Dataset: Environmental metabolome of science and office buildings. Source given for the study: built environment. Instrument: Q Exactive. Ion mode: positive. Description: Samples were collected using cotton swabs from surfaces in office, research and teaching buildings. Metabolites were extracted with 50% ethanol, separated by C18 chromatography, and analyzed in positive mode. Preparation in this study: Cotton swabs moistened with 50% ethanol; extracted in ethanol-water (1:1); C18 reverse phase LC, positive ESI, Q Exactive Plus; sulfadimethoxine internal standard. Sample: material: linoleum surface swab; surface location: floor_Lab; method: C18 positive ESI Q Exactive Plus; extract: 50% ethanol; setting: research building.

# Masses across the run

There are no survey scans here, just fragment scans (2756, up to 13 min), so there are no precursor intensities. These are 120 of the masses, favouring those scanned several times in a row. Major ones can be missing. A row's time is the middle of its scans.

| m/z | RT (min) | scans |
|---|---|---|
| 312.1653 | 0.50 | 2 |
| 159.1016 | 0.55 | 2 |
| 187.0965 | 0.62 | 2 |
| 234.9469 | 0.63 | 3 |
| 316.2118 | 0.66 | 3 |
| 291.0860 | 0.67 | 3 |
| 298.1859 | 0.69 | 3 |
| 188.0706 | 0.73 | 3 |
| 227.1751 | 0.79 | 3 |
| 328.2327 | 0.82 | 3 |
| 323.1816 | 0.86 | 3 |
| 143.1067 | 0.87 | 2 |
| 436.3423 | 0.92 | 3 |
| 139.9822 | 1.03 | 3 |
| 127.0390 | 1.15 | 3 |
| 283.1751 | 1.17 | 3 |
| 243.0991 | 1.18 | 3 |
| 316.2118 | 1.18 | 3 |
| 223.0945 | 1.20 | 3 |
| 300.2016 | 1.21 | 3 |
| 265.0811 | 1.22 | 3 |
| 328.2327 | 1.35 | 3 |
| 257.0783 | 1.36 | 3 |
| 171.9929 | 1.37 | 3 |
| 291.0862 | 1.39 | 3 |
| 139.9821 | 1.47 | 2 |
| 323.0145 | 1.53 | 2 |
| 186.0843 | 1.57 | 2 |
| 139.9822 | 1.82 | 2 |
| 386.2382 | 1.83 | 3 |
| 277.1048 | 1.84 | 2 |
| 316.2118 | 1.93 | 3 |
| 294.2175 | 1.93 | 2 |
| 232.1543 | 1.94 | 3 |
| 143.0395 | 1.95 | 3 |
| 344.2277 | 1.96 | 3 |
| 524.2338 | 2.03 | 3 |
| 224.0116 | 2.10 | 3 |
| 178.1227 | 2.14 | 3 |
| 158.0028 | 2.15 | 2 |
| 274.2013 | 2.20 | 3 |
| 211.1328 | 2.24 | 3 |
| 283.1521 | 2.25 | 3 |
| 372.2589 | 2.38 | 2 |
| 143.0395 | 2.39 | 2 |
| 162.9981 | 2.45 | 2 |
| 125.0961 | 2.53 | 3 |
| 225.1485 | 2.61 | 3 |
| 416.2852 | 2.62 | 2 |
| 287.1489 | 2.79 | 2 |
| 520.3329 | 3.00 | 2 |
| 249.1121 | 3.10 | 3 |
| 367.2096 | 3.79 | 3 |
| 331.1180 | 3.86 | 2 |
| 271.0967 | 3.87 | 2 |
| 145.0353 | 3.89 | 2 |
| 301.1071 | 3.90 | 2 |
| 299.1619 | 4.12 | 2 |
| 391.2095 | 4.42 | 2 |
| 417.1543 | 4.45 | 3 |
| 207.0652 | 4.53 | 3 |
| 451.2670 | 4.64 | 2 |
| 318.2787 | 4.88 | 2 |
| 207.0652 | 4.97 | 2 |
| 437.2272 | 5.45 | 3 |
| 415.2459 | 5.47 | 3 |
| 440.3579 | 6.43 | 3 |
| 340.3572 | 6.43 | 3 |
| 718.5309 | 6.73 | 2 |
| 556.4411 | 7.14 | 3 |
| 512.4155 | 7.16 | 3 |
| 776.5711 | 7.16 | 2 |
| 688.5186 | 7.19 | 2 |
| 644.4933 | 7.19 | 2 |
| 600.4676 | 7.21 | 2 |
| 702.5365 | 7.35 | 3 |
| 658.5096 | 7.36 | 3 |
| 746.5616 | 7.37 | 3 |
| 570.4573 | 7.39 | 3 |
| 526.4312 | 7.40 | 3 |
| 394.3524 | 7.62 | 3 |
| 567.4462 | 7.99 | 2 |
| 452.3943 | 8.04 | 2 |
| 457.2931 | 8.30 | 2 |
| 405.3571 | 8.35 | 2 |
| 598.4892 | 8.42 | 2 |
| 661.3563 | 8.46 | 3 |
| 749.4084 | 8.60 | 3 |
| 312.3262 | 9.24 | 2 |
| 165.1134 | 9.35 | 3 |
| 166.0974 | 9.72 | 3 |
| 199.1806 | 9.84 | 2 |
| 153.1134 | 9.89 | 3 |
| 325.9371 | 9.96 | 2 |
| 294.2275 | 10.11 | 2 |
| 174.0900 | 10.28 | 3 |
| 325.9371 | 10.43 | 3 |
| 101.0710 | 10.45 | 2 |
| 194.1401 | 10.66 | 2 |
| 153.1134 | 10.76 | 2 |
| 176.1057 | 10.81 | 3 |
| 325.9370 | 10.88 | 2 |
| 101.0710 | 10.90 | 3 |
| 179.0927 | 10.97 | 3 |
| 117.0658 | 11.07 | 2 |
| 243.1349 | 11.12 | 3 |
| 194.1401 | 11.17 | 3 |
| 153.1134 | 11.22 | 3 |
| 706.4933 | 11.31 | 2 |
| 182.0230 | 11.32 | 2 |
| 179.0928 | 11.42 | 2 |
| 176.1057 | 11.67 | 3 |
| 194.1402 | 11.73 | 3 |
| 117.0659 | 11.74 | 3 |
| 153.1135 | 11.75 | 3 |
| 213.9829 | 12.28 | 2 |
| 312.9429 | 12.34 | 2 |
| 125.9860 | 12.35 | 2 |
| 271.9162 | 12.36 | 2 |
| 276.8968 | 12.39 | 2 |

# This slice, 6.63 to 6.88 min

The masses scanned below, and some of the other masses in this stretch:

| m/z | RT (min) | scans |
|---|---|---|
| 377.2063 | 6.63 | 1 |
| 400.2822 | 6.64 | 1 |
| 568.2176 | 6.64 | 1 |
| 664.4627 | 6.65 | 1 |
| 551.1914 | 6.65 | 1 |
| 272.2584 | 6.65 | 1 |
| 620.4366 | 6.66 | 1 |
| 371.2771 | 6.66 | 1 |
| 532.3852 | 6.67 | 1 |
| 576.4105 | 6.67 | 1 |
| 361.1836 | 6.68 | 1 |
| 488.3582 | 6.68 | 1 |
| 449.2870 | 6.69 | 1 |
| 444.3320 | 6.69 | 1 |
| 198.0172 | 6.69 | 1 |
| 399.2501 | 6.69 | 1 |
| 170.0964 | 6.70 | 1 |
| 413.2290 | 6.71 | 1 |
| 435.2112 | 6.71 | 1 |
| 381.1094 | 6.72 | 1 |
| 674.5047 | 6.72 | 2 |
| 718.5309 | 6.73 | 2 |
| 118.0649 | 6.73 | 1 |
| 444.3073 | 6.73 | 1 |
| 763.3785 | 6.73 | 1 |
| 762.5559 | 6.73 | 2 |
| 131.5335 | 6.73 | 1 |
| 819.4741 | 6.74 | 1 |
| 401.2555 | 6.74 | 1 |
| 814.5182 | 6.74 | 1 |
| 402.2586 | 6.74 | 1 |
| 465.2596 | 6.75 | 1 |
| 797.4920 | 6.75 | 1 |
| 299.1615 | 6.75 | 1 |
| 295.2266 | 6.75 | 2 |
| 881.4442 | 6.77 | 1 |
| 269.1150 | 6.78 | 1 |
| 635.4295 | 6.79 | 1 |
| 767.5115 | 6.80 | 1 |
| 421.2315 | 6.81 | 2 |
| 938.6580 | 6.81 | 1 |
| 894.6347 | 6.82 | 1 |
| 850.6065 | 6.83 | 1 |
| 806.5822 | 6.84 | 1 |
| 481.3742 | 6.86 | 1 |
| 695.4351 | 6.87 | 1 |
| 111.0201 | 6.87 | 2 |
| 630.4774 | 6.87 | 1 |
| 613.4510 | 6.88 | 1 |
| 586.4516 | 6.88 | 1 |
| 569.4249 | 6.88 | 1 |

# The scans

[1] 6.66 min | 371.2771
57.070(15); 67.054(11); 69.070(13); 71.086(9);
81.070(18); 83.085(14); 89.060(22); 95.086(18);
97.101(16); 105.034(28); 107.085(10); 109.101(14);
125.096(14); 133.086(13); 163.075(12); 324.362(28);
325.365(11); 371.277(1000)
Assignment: Ion formula probably C21H39O5+. Confidence 0.68.
Assigned peaks: 57.070 C4H9+; 67.054 C5H7+; 69.070 C5H9+; 71.086 C5H11+; 81.070 C6H9+; 83.085 C6H11+; 95.086 C7H11+; 97.101 C7H13+; 105.034 C7H5O+; 107.085 C8H11+; 109.101 C8H13+; 125.096 C8H13O+; 163.075 C10H11O2+; 371.277 C21H39O5+ precursor

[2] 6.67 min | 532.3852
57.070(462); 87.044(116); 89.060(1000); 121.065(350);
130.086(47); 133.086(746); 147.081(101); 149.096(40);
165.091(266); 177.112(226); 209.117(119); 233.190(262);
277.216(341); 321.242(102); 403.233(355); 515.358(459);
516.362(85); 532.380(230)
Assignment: [M+NH4]+ of C28H50O8, probably CC(C)(C)CC(C)(C)c1ccc(OCCOCCOCCOCCOCCOCCOCCO)cc1. Confidence 0.79. Likely class: Benzene and substituted derivatives.
Assigned peaks: 57.070 C4H9+ (piece *C(C)(C)C); 87.044 C4H7O2+; 121.065 C8H9O+; 147.081 C10H11O+; 149.096 C10H13O+; 165.091 C10H13O2+; 209.117 C12H17O3+; 233.190 C16H25O+ (piece *CCOc1ccc(C(C)(C)CC(C)(C)C)cc1); 277.216 C18H29O2+ (piece *CCOCCOc1ccc(C(C)(C)CC(C)(C)C)cc1); 403.233 C20H35O8+ (piece *c1ccc(OCCOCCOCCOCCOCCOCCOCCO)cc1); 515.358 C28H51O8+ (NH3 lost); 532.380 C28H54NO8+ precursor
Candidates for C28H50O8 [M+NH4]+, with the chance of each: CC(C)(C)CC(C)(C)c1ccc(OCCOCCOCCOCCOCCOCCOCCO)cc1 (0.79); other (0.21)

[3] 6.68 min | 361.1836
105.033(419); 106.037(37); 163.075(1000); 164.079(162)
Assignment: Tentatively Di(propylene glycol) dibenzoate, CC(COCC(C)OC(=O)c1ccccc1)OC(=O)c1ccccc1 or a related isomer (C20H22O5, [M+NH4]+). The selected precursor is its M+1 isotope peak. Confidence 0.56.

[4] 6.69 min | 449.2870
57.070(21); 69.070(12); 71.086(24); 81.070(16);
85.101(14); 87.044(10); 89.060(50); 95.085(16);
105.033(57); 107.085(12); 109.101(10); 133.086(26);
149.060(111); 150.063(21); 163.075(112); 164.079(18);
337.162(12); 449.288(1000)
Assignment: Ion formula probably C24H42NaO6+. Confidence 0.56.
Assigned peaks: 57.070 C4H9+; 69.070 C5H9+; 71.086 C5H11+; 81.070 C6H9+; 85.101 C6H13+; 87.044 C4H7O2+; 95.085 C7H11+; 105.033 C7H5O+; 107.085 C8H11+; 109.101 C8H13+; 149.060 C9H9O2+; 163.075 C10H11O2+; 337.162 C16H26NaO6+; 449.288 C24H42NaO6+ precursor

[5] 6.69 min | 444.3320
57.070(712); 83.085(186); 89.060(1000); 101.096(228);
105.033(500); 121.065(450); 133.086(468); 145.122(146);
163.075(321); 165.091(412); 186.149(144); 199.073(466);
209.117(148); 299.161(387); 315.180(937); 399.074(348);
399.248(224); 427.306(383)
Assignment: Tentatively CC(C)(C)CC(C)(C)c1ccc(OCCOCCOCCOCCOCCO)cc1 (C24H42O6, [M+NH4]+). Confidence 0.70.
Assigned peaks: 57.070 C4H9+; 83.085 C6H11+; 101.096 C6H13O+; 105.033 C7H5O+; 121.065 C8H9O+; 145.122 C8H17O2+; 163.075 C10H11O2+; 165.091 C10H13O2+; 186.149 C10H20NO2+; 209.117 C12H17O3+; 315.180 C16H27O6+; 427.306 C24H43O6+ (NH3 lost)
Candidates for C24H42O6 [M+NH4]+, with the chance of each: CC(C)(C)CC(C)(C)c1ccc(OCCOCCOCCOCCOCCO)cc1 (0.70); other (0.30)

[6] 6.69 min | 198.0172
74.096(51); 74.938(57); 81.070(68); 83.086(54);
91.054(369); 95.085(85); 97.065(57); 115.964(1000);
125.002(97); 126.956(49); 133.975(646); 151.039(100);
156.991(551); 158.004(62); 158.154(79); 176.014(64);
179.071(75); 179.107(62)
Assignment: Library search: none. No formula scored well.

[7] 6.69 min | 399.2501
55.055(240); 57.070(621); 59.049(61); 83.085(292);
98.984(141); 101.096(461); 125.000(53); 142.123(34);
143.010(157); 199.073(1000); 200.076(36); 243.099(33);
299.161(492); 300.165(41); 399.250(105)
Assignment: [M+H]+ of C18H39O7P, probably Tri(butoxyethyl)phosphate, CCCCOCCOP(=O)(OCCOCCCC)OCCOCCCC. Confidence 0.80.
Assigned peaks: 55.055 C4H7+; 57.070 C4H9+ (piece *CCCC); 59.049 C3H7O+; 83.085 C6H11+; 98.984 H4O4P+; 101.096 C6H13O+ (piece *CCOCCCC); 125.000 C2H6O4P+; 143.010 C2H8O5P+; 199.073 C6H16O5P+; 299.161 C12H28O6P+ (piece *OP(=O)(OCCOCCCC)OCCOCCCC); 399.250 C18H40O7P+ precursor
Candidates for C18H39O7P [M+H]+, with the chance of each: Tri(butoxyethyl)phosphate, CCCCOCCOP(=O)(OCCOCCCC)OCCOCCCC (0.80); other (0.20)

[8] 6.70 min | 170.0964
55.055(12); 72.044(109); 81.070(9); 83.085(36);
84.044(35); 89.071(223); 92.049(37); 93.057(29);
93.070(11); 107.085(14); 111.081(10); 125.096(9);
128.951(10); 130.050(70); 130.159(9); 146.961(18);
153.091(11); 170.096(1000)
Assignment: The ion is C12H12N+.

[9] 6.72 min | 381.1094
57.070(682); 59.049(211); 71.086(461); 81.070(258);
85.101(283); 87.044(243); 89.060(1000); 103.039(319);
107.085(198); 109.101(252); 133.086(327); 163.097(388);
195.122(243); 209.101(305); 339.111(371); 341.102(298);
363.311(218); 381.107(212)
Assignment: Ion formula probably C20H22KO5+. Confidence 0.60.
Assigned peaks: 57.070 C4H9+; 59.049 C3H7O+; 71.086 C5H11+; 81.070 C6H9+; 85.101 C6H13+; 87.044 C4H7O2+; 103.039 C4H7O3+; 107.085 C8H11+; 109.101 C8H13+; 163.097 C7H15O4+; 381.107 C20H22KO5+ precursor

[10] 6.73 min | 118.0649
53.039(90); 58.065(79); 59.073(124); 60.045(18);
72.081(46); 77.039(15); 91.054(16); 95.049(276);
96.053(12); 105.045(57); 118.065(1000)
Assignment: The ion is C8H8N+.

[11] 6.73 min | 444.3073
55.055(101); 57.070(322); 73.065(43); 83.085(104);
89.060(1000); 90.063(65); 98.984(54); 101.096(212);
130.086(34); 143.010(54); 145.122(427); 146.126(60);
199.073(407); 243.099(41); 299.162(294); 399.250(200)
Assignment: Ion formula probably C20H47NO7P+. Confidence 0.51.
Assigned peaks: 55.055 C4H7+; 57.070 C4H9+; 73.065 C4H9O+; 83.085 C6H11+; 89.060 C4H9O2+; 98.984 H4O4P+; 101.096 C6H13O+; 143.010 C2H8O5P+; 145.122 C8H17O2+; 199.073 C6H16O5P+; 243.099 C8H20O6P+; 299.162 C12H28O6P+; 399.250 C18H40O7P+ (C2H7N lost)

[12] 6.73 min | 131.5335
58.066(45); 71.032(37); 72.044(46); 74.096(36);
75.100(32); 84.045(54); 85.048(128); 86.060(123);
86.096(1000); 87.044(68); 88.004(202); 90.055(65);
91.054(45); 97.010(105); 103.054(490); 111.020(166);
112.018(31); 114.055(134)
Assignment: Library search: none. No formula scored well.

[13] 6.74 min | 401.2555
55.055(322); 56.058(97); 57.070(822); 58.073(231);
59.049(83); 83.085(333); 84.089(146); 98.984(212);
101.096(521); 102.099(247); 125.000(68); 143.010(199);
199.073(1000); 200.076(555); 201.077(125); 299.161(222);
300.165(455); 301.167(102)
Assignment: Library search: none. No formula scored well. Small ions: 101.096 C6H13O+, 83.085 C6H11+, 59.049 C3H7O+, 57.070 C4H9+, 55.055 C4H7+.

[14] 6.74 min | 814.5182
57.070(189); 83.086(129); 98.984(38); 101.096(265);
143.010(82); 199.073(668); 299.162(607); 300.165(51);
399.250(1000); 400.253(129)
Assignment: Tentatively Tri(butoxyethyl)phosphate, CCCCOCCOP(=O)(OCCOCCCC)OCCOCCCC (C18H39O7P, [2M+NH4]+). Another ion of the same compound would help confirm this. Confidence 0.50.
Assigned peaks: 57.070 C4H9+; 83.086 C6H11+; 101.096 C6H13O+; 143.010 C2H8O5P+; 199.073 C6H16O5P+; 299.162 C12H28O6P+; 399.250 C18H40O7P+

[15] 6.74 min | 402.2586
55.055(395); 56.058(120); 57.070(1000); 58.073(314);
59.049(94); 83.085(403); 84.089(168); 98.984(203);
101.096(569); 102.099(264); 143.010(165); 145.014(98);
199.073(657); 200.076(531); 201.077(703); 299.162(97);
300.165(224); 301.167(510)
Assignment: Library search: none. No formula scored well. Small ions: 101.096 C6H13O+, 83.085 C6H11+, 59.049 C3H7O+, 57.070 C4H9+, 55.055 C4H7+.

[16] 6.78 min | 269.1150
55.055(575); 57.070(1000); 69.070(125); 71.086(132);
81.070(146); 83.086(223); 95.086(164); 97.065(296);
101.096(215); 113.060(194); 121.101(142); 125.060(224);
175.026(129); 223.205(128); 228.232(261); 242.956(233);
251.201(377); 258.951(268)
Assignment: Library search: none. No formula scored well. Small ions: 125.060 C7H9O2+, 121.101 C9H13+, 113.060 C6H9O2+, 101.096 C6H13O+, 97.065 C6H9O+, 95.086 C7H11+, 83.086 C6H11+, 81.070 C6H9+, 71.086 C5H11+, 69.070 C5H9+, 57.070 C4H9+, 55.055 C4H7+.

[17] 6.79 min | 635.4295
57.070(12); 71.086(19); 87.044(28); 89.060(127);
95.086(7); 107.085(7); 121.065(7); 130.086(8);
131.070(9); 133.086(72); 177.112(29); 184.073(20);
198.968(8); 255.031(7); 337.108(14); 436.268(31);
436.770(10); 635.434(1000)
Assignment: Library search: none. No formula scored well. Small ions: 133.086 C6H13O3+, 131.070 C6H11O3+, 130.086 C6H12NO2+, 121.065 C8H9O+, 107.085 C8H11+, 95.086 C7H11+, 89.060 C4H9O2+, 87.044 C4H7O2+, 71.086 C5H11+, 57.070 C4H9+.

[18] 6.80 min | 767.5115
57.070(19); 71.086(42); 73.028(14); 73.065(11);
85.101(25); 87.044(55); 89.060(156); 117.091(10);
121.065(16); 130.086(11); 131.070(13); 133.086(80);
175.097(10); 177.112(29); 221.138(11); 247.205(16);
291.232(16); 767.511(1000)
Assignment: Likely formula C37H76O14 ([M+Na]+, ion C37H76NaO14+). Another ion of the same compound would help confirm this. Confidence 0.79.
Assigned peaks: 57.070 C4H9+; 71.086 C5H11+; 73.028 C3H5O2+; 73.065 C4H9O+; 85.101 C6H13+; 87.044 C4H7O2+; 89.060 C4H9O2+; 117.091 C6H13O2+; 121.065 C8H9O+; 131.070 C6H11O3+; 133.086 C6H13O3+; 175.097 C8H15O4+; 177.112 C8H17O4+; 221.138 C10H21O5+; 247.205 C17H27O+; 291.232 C19H31O2+; 767.511 C37H76NaO14+ precursor

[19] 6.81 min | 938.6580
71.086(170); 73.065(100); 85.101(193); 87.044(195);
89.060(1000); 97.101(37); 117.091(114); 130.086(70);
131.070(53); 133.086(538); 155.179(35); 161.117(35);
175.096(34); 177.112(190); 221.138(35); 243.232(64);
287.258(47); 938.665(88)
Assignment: Tentatively CCCCCCCCCCCOCCOCCOCCOCCOCCOCCOCCOCCOCCOCCOCCOCCOCCOCCOCCOCCOCCO or a related isomer (C45H92O18, [M+NH4]+). Confidence 0.51.
Assigned peaks: 71.086 C5H11+; 73.065 C4H9O+; 85.101 C6H13+; 87.044 C4H7O2+; 89.060 C4H9O2+; 117.091 C6H13O2+; 131.070 C6H11O3+; 133.086 C6H13O3+; 177.112 C8H17O4+; 243.232 C15H31O2+; 287.258 C17H35O3+; 938.665 C45H96NO18+ precursor

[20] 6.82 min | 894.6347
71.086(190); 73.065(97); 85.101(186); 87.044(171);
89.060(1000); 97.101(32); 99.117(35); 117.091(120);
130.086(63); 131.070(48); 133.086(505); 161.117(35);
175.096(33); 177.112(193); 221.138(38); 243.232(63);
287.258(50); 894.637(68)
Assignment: Tentatively CCCCCCCCCCCOCCOCCOCCOCCOCCOCCOCCOCCOCCOCCOCCOCCOCCOCCOCCOCCO or a related isomer (C43H88O17, [M+NH4]+). Confidence 0.70.
Assigned peaks: 71.086 C5H11+; 73.065 C4H9O+; 85.101 C6H13+; 87.044 C4H7O2+; 89.060 C4H9O2+; 117.091 C6H13O2+; 131.070 C6H11O3+; 133.086 C6H13O3+; 177.112 C8H17O4+; 243.232 C15H31O2+; 287.258 C17H35O3+; 894.637 C43H92NO17+ precursor

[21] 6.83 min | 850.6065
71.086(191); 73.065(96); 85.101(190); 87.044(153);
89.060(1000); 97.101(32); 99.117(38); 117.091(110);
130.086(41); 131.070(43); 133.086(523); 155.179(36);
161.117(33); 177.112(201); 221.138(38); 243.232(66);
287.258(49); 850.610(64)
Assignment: Tentatively CCCCCCCCCCCOCCOCCOCCOCCOCCOCCOCCOCCOCCOCCOCCOCCOCCOCCOCCO or a related isomer (C41H84O16, [M+NH4]+). Confidence 0.52.
Assigned peaks: 71.086 C5H11+; 73.065 C4H9O+; 85.101 C6H13+; 87.044 C4H7O2+; 89.060 C4H9O2+; 117.091 C6H13O2+; 131.070 C6H11O3+; 133.086 C6H13O3+; 177.112 C8H17O4+; 243.232 C15H31O2+; 287.258 C17H35O3+; 850.610 C41H88NO16+ precursor
Candidates for C41H84O16 [M+NH4]+, with the chance of each: CCCCCCCCCCCOCCOCCOCCOCCOCCOCCOCCOCCOCCOCCOCCOCCOCCOCCOCCO (0.40); other (0.60)

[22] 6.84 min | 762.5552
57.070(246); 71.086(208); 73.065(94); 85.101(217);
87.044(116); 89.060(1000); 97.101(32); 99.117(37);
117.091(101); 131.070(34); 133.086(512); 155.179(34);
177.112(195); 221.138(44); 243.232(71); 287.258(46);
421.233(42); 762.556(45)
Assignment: Appears at about the same time as scan 18, and the two masses fit one molecule, C37H76O14, as [M+Na]+ there and [M+NH4]+ here. The ion is then C37H80NO14+.
Assigned peaks: 57.070 C4H9+; 71.086 C5H11+; 73.065 C4H9O+; 85.101 C6H13+; 87.044 C4H7O2+; 89.060 C4H9O2+; 117.091 C6H13O2+; 133.086 C6H13O3+; 177.112 C8H17O4+; 221.138 C10H21O5+; 243.232 C15H31O2+; 287.258 C17H35O3+; 762.556 C37H80NO14+ precursor
Candidates for C37H76O14 [M+NH4]+, with the chance of each: CCCCCCCCCCCOCCOCCOCCOCCOCCOCCOCCOCCOCCOCCOCCOCCOCCO (0.46); other (0.54)

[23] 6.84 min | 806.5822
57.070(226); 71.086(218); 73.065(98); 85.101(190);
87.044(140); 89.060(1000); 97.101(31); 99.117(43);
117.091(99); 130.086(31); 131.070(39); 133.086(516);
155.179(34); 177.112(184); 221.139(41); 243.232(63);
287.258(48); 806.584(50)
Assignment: Tentatively CCCCCCCCCCCOCCOCCOCCOCCOCCOCCOCCOCCOCCOCCOCCOCCOCCOCCO or a related isomer (C39H80O15, [M+NH4]+). Confidence 0.52. Likely class: Organooxygen compounds.
Assigned peaks: 57.070 C4H9+; 71.086 C5H11+; 73.065 C4H9O+; 85.101 C6H13+; 87.044 C4H7O2+; 89.060 C4H9O2+; 99.117 C7H15+; 117.091 C6H13O2+; 133.086 C6H13O3+; 177.112 C8H17O4+; 221.139 C10H21O5+; 243.232 C15H31O2+; 287.258 C17H35O3+; 806.584 C39H84NO15+ precursor
Candidates for C39H80O15 [M+NH4]+, with the chance of each: CCCCCCCCCCCOCCOCCOCCOCCOCCOCCOCCOCCOCCOCCOCCOCCOCCOCCO (0.38); other (0.62)

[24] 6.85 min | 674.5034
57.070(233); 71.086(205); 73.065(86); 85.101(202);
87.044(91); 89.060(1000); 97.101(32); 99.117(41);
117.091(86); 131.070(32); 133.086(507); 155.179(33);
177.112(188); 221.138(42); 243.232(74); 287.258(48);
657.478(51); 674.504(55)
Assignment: Tentatively CCCCCCCCCCCOCCOCCOCCOCCOCCOCCOCCOCCOCCOCCOCCO or a related isomer (C33H68O12, [M+NH4]+). Confidence 0.60.
Assigned peaks: 57.070 C4H9+; 71.086 C5H11+; 73.065 C4H9O+; 85.101 C6H13+; 87.044 C4H7O2+; 89.060 C4H9O2+; 99.117 C7H15+; 117.091 C6H13O2+; 133.086 C6H13O3+; 177.112 C8H17O4+; 221.138 C10H21O5+; 243.232 C15H31O2+; 287.258 C17H35O3+; 657.478 C33H69O12+ (NH3 lost); 674.504 C33H72NO12+ precursor

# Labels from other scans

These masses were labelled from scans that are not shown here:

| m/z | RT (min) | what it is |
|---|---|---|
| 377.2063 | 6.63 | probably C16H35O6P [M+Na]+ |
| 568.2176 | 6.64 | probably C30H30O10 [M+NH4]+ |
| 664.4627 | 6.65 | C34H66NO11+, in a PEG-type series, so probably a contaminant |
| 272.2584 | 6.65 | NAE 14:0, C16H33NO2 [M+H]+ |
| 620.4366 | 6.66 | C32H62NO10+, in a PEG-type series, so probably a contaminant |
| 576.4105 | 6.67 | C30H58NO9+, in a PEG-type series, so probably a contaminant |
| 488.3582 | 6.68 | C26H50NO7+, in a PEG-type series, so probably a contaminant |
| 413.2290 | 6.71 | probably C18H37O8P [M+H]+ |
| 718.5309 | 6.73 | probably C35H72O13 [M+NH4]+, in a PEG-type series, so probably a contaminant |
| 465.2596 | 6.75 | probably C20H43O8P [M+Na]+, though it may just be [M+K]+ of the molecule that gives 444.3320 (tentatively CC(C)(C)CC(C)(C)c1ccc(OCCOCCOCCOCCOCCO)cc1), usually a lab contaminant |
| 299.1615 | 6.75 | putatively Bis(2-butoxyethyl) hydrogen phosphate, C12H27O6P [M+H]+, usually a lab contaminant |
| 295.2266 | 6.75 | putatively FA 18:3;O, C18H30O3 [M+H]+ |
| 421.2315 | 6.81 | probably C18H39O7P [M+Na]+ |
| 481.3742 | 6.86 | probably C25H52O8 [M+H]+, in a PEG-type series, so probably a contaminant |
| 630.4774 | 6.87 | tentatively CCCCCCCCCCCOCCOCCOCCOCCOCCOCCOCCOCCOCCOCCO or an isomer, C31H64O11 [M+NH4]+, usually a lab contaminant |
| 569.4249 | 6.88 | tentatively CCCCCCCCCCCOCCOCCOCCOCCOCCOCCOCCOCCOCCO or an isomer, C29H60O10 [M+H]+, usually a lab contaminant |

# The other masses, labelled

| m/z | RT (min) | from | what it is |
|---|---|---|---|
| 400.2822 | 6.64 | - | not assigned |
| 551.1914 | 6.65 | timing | probably [M+H]+ of the molecule that gives 568.2176 (C30H30O10) |
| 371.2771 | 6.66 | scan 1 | tentatively C21H39O5+ |
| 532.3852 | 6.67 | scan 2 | likely CC(C)(C)CC(C)(C)c1ccc(OCCOCCOCCOCCOCCOCCOCCO)cc1, C28H50O8 [M+NH4]+, usually a lab contaminant |
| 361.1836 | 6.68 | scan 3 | perhaps an isotope peak of C20H26NO5+ |
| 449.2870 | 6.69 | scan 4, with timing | probably [M+Na]+ of the molecule that gives 444.3320 (tentatively CC(C)(C)CC(C)(C)c1ccc(OCCOCCOCCOCCOCCO)cc1), usually a lab contaminant |
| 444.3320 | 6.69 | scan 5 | tentatively CC(C)(C)CC(C)(C)c1ccc(OCCOCCOCCOCCOCCO)cc1, C24H42O6 [M+NH4]+, usually a lab contaminant |
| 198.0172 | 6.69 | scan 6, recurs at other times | not assigned (perhaps background, or a peak's tail) |
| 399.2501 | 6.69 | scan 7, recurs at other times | likely Tri(butoxyethyl)phosphate, C18H39O7P [M+H]+, usually a lab contaminant (perhaps background, or a peak's tail) |
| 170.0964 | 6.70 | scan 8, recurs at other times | probably C12H12N+ (perhaps background, or a peak's tail) |
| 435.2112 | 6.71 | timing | probably [M+Na]+ of the molecule that gives 413.2290 (C18H37O8P) |
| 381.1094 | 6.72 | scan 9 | tentatively C20H22KO5+ |
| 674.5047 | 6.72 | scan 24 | tentatively CCCCCCCCCCCOCCOCCOCCOCCOCCOCCOCCOCCOCCOCCOCCO or an isomer, C33H68O12 [M+NH4]+, usually a lab contaminant |
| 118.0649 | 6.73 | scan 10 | probably C8H8N+ |
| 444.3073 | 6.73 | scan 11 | tentatively C20H47NO7P+ |
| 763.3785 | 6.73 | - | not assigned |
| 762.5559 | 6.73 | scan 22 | probably C37H76O14 [M+NH4]+, in a PEG-type series, so probably a contaminant |
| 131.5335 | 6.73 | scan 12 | not assigned |
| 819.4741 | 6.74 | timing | probably [2M+Na]+ of the molecule that gives 814.5182 (tentatively Tri(butoxyethyl)phosphate), usually a lab contaminant |
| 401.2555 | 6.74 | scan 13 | not assigned |
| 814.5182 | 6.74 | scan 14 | tentatively Tri(butoxyethyl)phosphate, C18H39O7P [2M+NH4]+, usually a lab contaminant |
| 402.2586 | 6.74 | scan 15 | not assigned |
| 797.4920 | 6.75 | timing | probably [2M+H]+ of the molecule that gives 814.5182 (tentatively Tri(butoxyethyl)phosphate), usually a lab contaminant |
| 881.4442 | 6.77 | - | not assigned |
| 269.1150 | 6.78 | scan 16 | not assigned |
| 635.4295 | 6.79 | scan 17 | not assigned |
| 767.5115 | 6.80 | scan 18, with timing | probably [M+Na]+ of the molecule that gives 762.5559 (C37H76O14), in a PEG-type series, so probably a contaminant |
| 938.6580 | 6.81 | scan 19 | tentatively CCCCCCCCCCCOCCOCCOCCOCCOCCOCCOCCOCCOCCOCCOCCOCCOCCOCCOCCOCCOCCO or an isomer, C45H92O18 [M+NH4]+, usually a lab contaminant |
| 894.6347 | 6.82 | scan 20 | tentatively CCCCCCCCCCCOCCOCCOCCOCCOCCOCCOCCOCCOCCOCCOCCOCCOCCOCCOCCOCCO or an isomer, C43H88O17 [M+NH4]+, usually a lab contaminant |
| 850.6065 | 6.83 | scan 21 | tentatively CCCCCCCCCCCOCCOCCOCCOCCOCCOCCOCCOCCOCCOCCOCCOCCOCCOCCOCCO or an isomer, C41H84O16 [M+NH4]+, usually a lab contaminant |
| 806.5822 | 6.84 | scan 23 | tentatively CCCCCCCCCCCOCCOCCOCCOCCOCCOCCOCCOCCOCCOCCOCCOCCOCCOCCO or an isomer, C39H80O15 [M+NH4]+, usually a lab contaminant |
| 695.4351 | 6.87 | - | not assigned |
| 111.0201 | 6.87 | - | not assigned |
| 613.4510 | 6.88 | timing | probably [M+H]+ of the molecule that gives 630.4774 (tentatively CCCCCCCCCCCOCCOCCOCCOCCOCCOCCOCCOCCOCCOCCO or an isomer), usually a lab contaminant |
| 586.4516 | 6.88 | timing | probably [M+NH4]+ of the molecule that gives 569.4249 (tentatively CCCCCCCCCCCOCCOCCOCCOCCOCCOCCOCCOCCOCCO or an isomer), usually a lab contaminant |

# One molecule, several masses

- At 6.64 min, 2 masses probably come from one molecule, C30H30O10: 568.2176 [M+NH4]+ and 551.1914 [M+H]+.
- At 6.69 min, 2 masses probably come from one molecule, tentatively CC(C)(C)CC(C)(C)c1ccc(OCCOCCOCCOCCOCCO)cc1 (C24H42O6), usually a lab contaminant: 444.3320 [M+NH4]+ and 449.2870 [M+Na]+.
- At 6.71 min, 2 masses probably come from one molecule, C18H37O8P: 413.2290 [M+H]+ and 435.2112 [M+Na]+.
- At 6.73 min, 2 masses probably come from one molecule, C37H76O14, in a PEG-type series, so probably a contaminant: 762.5559 [M+NH4]+ and 767.5115 [M+Na]+.
- At 6.74 min, 3 masses probably come from one molecule, tentatively Tri(butoxyethyl)phosphate (C18H39O7P), usually a lab contaminant: 814.5182 [2M+NH4]+, 797.4920 [2M+H]+ and 819.4741 [2M+Na]+.
- At 6.87 min, 2 masses probably come from one molecule, tentatively CCCCCCCCCCCOCCOCCOCCOCCOCCOCCOCCOCCOCCOCCO or an isomer (C31H64O11), usually a lab contaminant: 630.4774 [M+NH4]+ and 613.4510 [M+H]+.
- At 6.88 min, 2 masses probably come from one molecule, tentatively CCCCCCCCCCCOCCOCCOCCOCCOCCOCCOCCOCCOCCO or an isomer (C29H60O10), usually a lab contaminant: 569.4249 [M+H]+ and 586.4516 [M+NH4]+.